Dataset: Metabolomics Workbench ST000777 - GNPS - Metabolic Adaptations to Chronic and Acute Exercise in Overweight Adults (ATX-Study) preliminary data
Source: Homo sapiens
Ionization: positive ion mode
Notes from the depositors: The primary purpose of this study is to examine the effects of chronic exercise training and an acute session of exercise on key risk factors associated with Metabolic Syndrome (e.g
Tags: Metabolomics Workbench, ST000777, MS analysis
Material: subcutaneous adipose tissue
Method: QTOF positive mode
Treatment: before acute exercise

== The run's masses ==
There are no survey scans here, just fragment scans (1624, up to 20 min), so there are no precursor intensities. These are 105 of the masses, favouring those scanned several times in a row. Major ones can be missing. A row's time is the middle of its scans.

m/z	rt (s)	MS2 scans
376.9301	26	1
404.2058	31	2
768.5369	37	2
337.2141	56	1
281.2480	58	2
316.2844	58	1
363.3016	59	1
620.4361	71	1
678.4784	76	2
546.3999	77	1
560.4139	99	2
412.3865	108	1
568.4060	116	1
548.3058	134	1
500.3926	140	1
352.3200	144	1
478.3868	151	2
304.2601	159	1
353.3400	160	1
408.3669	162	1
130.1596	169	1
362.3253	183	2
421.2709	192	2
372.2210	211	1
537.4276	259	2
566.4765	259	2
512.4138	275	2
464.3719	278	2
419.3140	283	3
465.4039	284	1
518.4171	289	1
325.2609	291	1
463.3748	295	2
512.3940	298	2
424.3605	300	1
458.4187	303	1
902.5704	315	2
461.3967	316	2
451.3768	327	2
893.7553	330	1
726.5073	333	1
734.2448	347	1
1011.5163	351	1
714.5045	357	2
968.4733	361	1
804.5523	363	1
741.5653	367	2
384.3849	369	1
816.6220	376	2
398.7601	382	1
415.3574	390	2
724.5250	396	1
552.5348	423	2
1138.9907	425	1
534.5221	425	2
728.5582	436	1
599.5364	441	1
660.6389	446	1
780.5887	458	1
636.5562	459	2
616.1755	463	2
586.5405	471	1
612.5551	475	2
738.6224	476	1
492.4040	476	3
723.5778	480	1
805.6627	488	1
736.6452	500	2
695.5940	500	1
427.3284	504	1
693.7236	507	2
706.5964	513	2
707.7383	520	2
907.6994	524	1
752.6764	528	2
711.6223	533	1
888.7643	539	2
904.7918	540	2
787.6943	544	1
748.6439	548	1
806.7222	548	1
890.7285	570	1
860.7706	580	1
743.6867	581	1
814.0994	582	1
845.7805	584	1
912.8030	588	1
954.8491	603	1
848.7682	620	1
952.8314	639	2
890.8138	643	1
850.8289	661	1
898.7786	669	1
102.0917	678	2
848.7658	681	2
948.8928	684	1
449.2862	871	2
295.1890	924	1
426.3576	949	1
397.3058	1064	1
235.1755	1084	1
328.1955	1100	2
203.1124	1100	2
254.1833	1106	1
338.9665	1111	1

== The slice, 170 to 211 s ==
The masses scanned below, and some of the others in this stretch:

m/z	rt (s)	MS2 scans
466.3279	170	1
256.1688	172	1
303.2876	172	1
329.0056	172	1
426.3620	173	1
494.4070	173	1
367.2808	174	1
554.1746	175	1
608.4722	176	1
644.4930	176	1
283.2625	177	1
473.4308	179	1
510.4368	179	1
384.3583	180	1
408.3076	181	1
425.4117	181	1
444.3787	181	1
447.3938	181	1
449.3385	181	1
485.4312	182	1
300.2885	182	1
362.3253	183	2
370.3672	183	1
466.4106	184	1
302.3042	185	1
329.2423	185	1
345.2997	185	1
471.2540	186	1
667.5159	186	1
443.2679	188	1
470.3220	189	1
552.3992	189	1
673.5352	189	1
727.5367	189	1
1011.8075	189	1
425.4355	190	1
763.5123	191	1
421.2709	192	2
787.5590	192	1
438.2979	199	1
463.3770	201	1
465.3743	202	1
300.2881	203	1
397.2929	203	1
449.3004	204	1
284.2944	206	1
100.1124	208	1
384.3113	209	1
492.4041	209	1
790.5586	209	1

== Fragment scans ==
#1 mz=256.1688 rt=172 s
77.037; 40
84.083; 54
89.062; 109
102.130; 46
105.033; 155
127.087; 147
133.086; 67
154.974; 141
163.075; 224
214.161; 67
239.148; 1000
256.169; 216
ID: Tentative composition C17H22NO+. The call may need more than this one scan. Much of the strong signal is not assigned to this ion.

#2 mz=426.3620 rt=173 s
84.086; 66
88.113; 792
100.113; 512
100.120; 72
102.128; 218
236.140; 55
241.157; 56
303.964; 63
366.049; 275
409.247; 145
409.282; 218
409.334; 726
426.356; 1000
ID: Fragments with one fitting formula: 102.128 C6H16N+, 100.113 C6H14N+, 88.113 C5H14N+.

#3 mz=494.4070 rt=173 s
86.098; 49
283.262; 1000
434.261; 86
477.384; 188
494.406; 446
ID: Tentative composition C26H56NO7+. A better scan would help confirm this.

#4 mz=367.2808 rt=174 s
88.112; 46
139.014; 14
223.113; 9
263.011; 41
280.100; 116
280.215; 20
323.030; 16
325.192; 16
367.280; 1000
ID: The ion is C20H40NaO4+. This ion alone may not settle the call.

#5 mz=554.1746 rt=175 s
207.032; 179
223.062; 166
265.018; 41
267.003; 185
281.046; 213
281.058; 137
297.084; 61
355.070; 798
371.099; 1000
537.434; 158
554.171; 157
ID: Reads as siloxane background ion. (p = 0.95)

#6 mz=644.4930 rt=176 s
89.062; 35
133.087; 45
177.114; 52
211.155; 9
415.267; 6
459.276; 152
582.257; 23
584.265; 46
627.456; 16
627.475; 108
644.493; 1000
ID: Tentative composition C32H70NO11+. The call may need more than this one scan.

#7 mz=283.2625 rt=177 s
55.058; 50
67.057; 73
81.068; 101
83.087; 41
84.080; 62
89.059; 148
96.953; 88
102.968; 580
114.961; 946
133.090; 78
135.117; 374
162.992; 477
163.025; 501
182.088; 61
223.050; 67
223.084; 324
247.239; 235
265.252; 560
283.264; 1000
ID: Tentative composition C18H35O2+.

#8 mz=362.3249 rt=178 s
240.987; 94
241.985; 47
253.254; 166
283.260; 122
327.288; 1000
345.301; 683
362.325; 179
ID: Likely the lipid MG 17:0 (C20H40O4, [M+NH4]+). (p = 0.81).
Peak formulas, by exact mass:
- 253.254 = C17H33O+
- 327.288 = C20H39O3+
- 345.301 = C20H41O4+
- 362.325 = precursor

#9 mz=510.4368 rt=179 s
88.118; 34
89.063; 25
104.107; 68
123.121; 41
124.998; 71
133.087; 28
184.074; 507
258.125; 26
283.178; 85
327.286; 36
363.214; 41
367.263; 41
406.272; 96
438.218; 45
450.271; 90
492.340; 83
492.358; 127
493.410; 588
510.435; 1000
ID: Precursor loses NH3 to 493.410. Fragments with one fitting formula: 104.107 C5H14NO+.

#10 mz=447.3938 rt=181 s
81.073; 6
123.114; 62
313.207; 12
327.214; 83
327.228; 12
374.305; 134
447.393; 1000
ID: Tentative composition C28H51N2O2+.

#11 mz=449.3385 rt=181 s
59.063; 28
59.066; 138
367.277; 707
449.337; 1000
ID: Tentative composition C26H45N2O4+. This ion alone may not settle the call. (p = 0.64).
Peak formulas, by exact mass:
- 367.277 = C24H35N2O+
- 449.337 = precursor

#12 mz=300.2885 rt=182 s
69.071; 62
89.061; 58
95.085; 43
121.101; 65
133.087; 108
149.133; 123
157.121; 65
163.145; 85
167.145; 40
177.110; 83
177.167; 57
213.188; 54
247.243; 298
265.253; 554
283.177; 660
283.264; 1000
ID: A weak lead: FA 18:1, C18H34O2, [M+NH4]+. (p = 0.51).
Peak formulas, by exact mass:
- 69.071 = C5H9+
- 95.085 = C7H11+
- 121.101 = C9H13+
- 149.133 = C11H17+
- 247.243 = C18H31+
- 265.253 = C18H33O+
- 283.264 = C18H35O2+

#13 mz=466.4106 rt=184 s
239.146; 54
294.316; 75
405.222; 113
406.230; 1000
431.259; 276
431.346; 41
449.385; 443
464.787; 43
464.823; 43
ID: Tentative composition C25H56NO6+. A better scan would help confirm this.

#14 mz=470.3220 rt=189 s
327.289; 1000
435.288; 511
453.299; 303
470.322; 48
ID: C22H49NO7P+; most likely C22H45O7P as [M+NH4]+. No structure assigned. (p = 0.81). Class: Glycerophospholipids.
Peak formulas, by exact mass:
- 327.289 = C20H39O3+
- 435.288 = C22H44O6P+
- 453.299 = C22H46O7P+
- 470.322 = precursor
Candidates for C22H45O7P [M+NH4]+, with the chance of each:
- CCCCCCCCCCCCCCCCC(=O)OCC(O)COP(=O)(OC)OC (in silico): 0.14
- CCCCCCCCCCCCCCCCC(=O)OCC(O)COP(=O)(O)OCC (in silico): 0.05
- something else: 0.81

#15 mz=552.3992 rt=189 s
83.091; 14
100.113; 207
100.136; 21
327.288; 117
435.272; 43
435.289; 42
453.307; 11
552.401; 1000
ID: Tentative composition C28H59NO7P+. (p = 0.53).
Peak formulas, by exact mass:
- 100.113 = C6H14N+
- 327.288 = C20H39O3+
- 435.289 = C22H44O6P+
- 552.401 = precursor

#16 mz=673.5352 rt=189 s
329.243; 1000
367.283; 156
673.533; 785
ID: Ranked ion formulas (unconfirmed): C37H73N2O8+, score 0.12.

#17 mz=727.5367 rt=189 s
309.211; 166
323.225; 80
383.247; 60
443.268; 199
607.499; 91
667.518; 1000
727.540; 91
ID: Precursor loses C2H4O2 to 667.518. Ranked ion formulas (unconfirmed): C40H76N2O7P+, score 0.15.

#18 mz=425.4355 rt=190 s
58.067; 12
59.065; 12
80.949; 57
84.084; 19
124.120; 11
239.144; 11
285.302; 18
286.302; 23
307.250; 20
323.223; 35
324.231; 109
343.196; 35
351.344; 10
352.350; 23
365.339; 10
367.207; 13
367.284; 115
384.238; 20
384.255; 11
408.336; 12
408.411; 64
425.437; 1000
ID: Precursor loses NH3 to 408.411.

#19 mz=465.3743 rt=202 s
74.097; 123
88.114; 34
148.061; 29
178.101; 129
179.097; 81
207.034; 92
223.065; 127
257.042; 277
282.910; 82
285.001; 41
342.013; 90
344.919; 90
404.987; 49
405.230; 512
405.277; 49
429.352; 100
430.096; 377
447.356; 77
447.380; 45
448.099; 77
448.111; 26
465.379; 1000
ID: Tentative composition C29H51O4+. The selected precursor is its M+2 isotope peak.

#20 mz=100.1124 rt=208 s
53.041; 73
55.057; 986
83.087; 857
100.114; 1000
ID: The ion is C6H14N+.

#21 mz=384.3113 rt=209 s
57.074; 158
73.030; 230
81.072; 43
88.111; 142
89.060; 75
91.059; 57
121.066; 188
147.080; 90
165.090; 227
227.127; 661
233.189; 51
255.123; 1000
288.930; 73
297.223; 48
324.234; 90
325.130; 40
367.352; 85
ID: Fragments with one fitting formula: 121.066 C8H9O+, 89.060 C4H9O2+, 88.111 C5H14N+, 73.030 C3H5O2+.

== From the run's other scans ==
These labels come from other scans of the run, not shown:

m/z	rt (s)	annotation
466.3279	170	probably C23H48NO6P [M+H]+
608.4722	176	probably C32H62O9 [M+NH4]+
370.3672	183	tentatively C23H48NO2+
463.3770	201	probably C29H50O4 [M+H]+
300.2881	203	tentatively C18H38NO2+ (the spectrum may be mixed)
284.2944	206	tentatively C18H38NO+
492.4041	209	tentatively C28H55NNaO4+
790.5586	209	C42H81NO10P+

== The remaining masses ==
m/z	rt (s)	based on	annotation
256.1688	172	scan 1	tentatively C17H22NO+ (the spectrum may be mixed)
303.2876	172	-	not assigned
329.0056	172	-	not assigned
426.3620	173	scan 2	not assigned
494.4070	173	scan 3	tentatively C26H56NO7+
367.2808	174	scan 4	probably C20H40NaO4+
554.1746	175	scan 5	probably a siloxane background ion
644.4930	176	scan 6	tentatively C32H70NO11+, in a PEG-type series, so probably a contaminant
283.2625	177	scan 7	tentatively C18H35O2+
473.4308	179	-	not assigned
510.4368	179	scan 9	not assigned
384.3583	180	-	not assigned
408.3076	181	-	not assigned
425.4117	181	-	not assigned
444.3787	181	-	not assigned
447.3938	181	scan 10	tentatively C28H51N2O2+
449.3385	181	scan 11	tentatively C26H45N2O4+
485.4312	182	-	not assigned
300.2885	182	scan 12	tentatively FA 18:1, C18H34O2 [M+NH4]+
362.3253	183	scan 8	likely MG 17:0, C20H40O4 [M+NH4]+
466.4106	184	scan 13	tentatively C25H56NO6+
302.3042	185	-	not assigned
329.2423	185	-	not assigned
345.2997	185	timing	probably [M+H]+ of the molecule that gives 362.3253 (likely MG 17:0)
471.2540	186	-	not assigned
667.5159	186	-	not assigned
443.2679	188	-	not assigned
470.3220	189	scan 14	probably C22H45O7P [M+NH4]+
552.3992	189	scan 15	tentatively C28H59NO7P+
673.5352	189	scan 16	not assigned
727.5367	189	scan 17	not assigned
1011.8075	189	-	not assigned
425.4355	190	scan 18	not assigned
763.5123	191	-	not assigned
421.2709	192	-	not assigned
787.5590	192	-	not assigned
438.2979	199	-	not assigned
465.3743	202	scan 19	perhaps an isotope peak of C29H51O4+
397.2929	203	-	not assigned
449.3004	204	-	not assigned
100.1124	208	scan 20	probably C6H14N+
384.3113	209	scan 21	not assigned

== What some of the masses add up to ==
- At 183 s, 2 masses probably come from one molecule, likely MG 17:0 (C20H40O4): 362.3253 [M+NH4]+ and 345.2997 [M+H]+.